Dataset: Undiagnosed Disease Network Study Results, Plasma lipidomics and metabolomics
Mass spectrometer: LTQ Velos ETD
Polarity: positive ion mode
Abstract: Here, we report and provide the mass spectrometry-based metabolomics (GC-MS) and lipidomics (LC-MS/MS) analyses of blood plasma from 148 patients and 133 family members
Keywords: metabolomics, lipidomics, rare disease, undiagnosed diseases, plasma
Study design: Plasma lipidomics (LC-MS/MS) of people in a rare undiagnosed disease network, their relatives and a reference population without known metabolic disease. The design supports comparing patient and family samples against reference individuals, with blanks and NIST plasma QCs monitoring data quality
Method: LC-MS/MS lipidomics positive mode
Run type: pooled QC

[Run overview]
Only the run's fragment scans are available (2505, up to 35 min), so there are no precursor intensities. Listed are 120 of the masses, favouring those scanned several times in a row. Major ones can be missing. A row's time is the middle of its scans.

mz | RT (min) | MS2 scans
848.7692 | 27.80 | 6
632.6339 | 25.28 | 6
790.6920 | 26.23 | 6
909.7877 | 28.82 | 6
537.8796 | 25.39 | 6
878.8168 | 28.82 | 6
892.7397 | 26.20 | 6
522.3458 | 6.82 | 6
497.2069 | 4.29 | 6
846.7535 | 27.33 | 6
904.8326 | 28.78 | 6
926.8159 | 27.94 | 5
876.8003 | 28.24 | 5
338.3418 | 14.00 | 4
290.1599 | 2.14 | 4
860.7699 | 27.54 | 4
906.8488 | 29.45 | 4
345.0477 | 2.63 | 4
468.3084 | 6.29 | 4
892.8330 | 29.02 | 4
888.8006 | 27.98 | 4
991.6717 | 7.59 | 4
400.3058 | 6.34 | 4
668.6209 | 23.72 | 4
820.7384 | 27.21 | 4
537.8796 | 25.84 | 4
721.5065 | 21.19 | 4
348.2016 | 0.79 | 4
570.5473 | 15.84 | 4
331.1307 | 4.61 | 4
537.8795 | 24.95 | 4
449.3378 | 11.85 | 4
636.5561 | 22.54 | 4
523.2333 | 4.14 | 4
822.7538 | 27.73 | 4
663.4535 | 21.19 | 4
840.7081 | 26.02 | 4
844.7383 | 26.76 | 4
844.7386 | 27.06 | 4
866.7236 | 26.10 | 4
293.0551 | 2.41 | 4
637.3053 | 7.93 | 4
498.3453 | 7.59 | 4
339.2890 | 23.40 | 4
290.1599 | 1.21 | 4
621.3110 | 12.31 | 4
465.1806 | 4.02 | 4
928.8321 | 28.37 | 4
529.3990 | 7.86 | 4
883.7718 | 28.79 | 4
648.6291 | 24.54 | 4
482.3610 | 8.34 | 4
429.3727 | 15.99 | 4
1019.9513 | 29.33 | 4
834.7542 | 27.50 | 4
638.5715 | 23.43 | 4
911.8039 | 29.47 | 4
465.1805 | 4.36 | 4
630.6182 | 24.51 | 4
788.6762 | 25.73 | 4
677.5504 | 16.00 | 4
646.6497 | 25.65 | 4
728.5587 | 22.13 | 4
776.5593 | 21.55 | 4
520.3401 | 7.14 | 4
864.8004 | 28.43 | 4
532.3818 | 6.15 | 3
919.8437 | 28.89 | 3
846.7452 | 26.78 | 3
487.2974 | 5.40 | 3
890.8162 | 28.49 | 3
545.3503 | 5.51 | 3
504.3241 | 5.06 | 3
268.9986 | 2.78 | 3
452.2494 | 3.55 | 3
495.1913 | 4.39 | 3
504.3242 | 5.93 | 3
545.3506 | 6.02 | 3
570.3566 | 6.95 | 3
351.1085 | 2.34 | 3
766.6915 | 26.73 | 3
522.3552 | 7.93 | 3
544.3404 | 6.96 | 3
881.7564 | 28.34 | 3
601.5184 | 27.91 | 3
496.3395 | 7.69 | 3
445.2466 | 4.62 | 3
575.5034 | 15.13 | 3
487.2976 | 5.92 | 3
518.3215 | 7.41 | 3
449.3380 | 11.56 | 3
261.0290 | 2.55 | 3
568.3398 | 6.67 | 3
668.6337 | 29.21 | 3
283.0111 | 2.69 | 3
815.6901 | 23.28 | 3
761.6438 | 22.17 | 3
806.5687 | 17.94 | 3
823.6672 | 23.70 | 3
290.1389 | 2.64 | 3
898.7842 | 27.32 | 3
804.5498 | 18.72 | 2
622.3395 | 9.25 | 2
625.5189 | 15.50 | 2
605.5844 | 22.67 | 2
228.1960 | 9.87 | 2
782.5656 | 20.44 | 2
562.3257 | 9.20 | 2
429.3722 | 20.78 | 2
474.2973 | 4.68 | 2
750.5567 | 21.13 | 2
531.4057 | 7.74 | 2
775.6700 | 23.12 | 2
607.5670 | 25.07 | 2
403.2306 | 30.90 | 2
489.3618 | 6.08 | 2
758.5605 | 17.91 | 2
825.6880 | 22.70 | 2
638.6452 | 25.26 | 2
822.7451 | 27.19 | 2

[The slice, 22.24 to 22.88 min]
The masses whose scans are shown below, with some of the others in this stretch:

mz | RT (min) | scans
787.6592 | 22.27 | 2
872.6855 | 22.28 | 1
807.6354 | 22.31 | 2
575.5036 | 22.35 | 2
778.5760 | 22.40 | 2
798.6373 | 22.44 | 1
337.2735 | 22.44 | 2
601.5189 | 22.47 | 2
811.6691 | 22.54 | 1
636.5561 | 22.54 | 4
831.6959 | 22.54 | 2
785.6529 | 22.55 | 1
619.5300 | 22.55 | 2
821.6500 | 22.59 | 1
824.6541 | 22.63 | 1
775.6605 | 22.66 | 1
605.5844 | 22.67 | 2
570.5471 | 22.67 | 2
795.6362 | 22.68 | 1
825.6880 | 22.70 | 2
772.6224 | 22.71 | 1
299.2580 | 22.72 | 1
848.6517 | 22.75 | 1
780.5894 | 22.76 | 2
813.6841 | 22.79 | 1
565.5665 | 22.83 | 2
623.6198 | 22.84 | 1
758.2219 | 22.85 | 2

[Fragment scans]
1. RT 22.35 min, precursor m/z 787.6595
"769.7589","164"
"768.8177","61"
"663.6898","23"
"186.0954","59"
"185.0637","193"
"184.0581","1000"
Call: Best ion formula, uncertain: C45H90N2O6P+. What was isolated is the M+2 isotope of that ion.

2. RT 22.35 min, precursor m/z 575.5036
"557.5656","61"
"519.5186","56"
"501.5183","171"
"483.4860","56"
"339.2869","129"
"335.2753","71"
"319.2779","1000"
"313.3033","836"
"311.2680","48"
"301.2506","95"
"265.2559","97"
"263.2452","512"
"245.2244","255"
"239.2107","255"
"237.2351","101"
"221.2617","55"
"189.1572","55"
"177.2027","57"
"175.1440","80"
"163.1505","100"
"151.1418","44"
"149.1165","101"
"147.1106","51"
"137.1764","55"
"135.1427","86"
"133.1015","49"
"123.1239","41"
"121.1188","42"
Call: Best ion formula, uncertain: C37H67O4+. A better scan would help confirm this.

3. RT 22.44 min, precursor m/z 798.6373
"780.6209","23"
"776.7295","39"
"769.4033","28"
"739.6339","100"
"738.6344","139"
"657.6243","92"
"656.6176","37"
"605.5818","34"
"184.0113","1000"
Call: Best ion formula, uncertain: C46H89NO7P+. A better scan would help confirm this.

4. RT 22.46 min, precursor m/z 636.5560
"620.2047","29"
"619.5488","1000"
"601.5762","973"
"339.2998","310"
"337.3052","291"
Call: Likely inorganic or metal-containing ion.

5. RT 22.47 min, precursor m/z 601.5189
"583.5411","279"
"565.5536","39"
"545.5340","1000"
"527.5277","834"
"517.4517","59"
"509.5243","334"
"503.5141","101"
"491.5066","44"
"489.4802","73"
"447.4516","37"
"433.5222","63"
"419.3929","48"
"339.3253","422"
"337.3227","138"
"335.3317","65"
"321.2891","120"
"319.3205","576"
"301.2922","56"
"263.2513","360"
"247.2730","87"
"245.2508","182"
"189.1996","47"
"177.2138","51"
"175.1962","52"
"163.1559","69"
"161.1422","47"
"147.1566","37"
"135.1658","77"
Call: Best ion formula, uncertain: C39H69O4+. A better scan would help confirm this.

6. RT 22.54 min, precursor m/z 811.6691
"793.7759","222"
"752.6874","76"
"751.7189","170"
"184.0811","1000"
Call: Best ion formula, uncertain: C47H92N2O6P+. A better scan would help confirm this.

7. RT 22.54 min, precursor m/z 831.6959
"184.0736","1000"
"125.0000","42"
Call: Likely formula C47H95N2O7P ([M+H]+, ion C47H96N2O7P+).
Annotated peaks: 184.0736 C5H15NO4P+; 125.0000 C2H6O4P+

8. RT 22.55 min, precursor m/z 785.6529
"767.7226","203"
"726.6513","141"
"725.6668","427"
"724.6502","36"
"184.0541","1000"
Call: Best ion formula, uncertain: C45H90N2O6P+. Some main peaks are unassigned, so the spectrum may be mixed.

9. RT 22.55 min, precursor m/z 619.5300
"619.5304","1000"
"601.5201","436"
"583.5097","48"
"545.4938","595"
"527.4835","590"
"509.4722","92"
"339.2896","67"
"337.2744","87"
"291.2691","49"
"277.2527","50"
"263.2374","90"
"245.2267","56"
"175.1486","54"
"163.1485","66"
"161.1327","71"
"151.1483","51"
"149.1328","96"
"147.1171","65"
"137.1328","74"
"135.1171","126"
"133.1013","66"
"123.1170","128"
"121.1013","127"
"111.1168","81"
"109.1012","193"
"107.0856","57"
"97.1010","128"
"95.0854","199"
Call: Likely formula C39H70O5 ([M+H]+, ion C39H71O5+).
Annotated peaks: 619.5304 precursor; 601.5201 C39H69O4+ (H2O lost); 583.5097 C39H67O3+ (2 H2O lost); 545.4938 C36H65O3+ (C3H6O2 lost); 527.4835 C36H63O2+ (C3H8O3 lost); 509.4722 C36H61O+; 339.2896 C21H39O3+; 337.2744 C21H37O3+; 291.2691 C20H35O+; 277.2527 C19H33O+; 263.2374 C18H31O+; 245.2267 C18H29+; 175.1486 C13H19+; 163.1485 C12H19+; 161.1327 C12H17+; 151.1483 C11H19+; 149.1328 C11H17+; 147.1171 C11H15+; 137.1328 C10H17+; 135.1171 C10H15+; 133.1013 C10H13+; 123.1170 C9H15+; 121.1013 C9H13+; 111.1168 C8H15+; 109.1012 C8H13+; 107.0856 C8H11+; 97.1010 C7H13+; 95.0854 C7H11+

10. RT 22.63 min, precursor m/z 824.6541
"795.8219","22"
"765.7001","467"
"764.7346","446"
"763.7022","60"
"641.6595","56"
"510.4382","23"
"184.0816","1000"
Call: Best ion formula, uncertain: C48H91NO7P+. A better scan would help confirm this.

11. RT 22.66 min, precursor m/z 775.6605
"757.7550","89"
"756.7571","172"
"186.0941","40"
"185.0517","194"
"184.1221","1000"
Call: Best ion formula, uncertain: C44H90N2O6P+. What was isolated is the M+2 isotope of that ion.

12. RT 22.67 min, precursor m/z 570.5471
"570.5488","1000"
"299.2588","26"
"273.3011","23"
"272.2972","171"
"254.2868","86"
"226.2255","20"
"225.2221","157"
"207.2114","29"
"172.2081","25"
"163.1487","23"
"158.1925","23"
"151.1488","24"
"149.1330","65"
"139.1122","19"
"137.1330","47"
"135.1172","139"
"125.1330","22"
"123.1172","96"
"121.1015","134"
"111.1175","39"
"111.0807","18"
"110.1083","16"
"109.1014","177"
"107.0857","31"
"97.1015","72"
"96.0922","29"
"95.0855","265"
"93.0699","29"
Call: Best ion formula, uncertain: C35H72NO4+. A better scan would help confirm this.
Annotated peaks: 570.5488 precursor; 299.2588 C18H35O3+; 225.2221 C15H29O+; 207.2114 C15H27+; 163.1487 C12H19+; 151.1488 C11H19+; 149.1330 C11H17+; 139.1122 C9H15O+; 137.1330 C10H17+; 135.1172 C10H15+; 125.1330 C9H17+; 123.1172 C9H15+; 121.1015 C9H13+; 111.1175 C8H15+; 111.0807 C7H11O+; 109.1014 C8H13+; 107.0857 C8H11+; 97.1015 C7H13+; 95.0855 C7H11+; 93.0699 C7H9+

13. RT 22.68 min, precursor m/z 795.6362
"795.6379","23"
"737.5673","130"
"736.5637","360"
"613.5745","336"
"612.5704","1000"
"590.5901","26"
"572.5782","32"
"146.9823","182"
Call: Likely formula C44H89N2O6P ([M+Na]+, ion C44H89N2NaO6P+).
Annotated peaks: 795.6379 precursor; 736.5637 C41H80NNaO6P+ (C3H9N lost); 146.9823 C2H5NaO4P+

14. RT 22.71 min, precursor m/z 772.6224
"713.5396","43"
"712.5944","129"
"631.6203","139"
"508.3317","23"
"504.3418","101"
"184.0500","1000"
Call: Likely formula C44H86NO7P ([M+H]+, ion C44H87NO7P+).

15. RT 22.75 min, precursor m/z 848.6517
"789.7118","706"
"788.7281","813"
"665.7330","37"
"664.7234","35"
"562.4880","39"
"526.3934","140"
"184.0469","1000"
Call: The ion is C50H91NO7P+. A better scan would help confirm this.

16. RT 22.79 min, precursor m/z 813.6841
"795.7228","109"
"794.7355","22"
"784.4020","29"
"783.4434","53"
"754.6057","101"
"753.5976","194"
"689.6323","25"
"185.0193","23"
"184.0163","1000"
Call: Best ion formula, uncertain: C47H94N2O6P+.
Annotated peaks: 184.0163 C7H7NO3P+

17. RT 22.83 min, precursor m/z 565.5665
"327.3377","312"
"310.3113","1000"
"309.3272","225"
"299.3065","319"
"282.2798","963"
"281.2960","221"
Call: [M+H]+ of C36H72N2O2; probably N-[2-(hexadecanoylamino)ethyl]octadecanamide, CCCCCCCCCCCCCCCCCC(=O)NCCNC(=O)CCCCCCCCCCCCCCC or a near isomer. Class: Fatty Acyls.
Annotated peaks: 327.3377 C20H43N2O+; 310.3113 C20H40NO+; 309.3272 C20H41N2+; 299.3065 C18H39N2O+; 282.2798 C18H36NO+; 281.2960 C18H37N2+

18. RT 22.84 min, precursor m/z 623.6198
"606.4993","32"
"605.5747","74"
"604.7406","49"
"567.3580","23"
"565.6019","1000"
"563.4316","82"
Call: Likely inorganic or metal-containing ion. A better scan would help confirm this.

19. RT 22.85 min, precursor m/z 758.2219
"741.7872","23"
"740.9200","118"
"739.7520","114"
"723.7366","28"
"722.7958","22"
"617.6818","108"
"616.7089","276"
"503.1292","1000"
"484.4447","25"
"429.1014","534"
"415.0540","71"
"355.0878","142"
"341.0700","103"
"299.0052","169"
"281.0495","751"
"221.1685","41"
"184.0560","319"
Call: Likely siloxane background ion. A better scan would help confirm this.

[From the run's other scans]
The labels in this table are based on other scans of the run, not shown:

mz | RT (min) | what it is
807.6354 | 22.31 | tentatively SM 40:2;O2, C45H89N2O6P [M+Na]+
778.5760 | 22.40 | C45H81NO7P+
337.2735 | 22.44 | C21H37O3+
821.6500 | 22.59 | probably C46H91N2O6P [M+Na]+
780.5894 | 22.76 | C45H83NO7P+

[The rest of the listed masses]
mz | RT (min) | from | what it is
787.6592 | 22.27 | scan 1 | perhaps an isotope peak of C45H90N2O6P+
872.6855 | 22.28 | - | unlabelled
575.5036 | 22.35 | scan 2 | tentatively C37H67O4+
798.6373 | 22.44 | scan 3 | tentatively C46H89NO7P+
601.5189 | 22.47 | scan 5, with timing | probably [M+H-H2O]+ of the molecule that gives 619.5300 (C39H70O5)
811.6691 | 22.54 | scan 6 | tentatively C47H92N2O6P+
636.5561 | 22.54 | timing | probably [M+NH4]+ of the molecule that gives 619.5300 (C39H70O5)
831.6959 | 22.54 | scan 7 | probably C47H95N2O7P [M+H]+
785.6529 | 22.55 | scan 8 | tentatively C45H90N2O6P+ (the spectrum may be mixed)
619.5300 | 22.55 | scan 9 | probably C39H70O5 [M+H]+
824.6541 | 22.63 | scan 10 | tentatively C48H91NO7P+
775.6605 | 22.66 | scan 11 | perhaps an isotope peak of C44H90N2O6P+
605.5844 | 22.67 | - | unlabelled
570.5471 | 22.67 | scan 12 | tentatively C35H72NO4+
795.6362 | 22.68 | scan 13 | probably C44H89N2O6P [M+Na]+
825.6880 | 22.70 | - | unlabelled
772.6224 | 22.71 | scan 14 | probably C44H86NO7P [M+H]+
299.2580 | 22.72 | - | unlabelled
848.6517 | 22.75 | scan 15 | probably C50H91NO7P+
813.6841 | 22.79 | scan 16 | tentatively C47H94N2O6P+
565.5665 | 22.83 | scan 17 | likely N-[2-(hexadecanoylamino)ethyl]octadecanamide or an isomer, C36H72N2O2 [M+H]+, usually a lab contaminant
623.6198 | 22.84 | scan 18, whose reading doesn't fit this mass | unlabelled
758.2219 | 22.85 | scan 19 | probably a siloxane background ion

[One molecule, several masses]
- At 22.55 min, 3 masses probably come from one molecule, C39H70O5: 619.5300 [M+H]+, 636.5561 [M+NH4]+ and 601.5189 [M+H-H2O]+.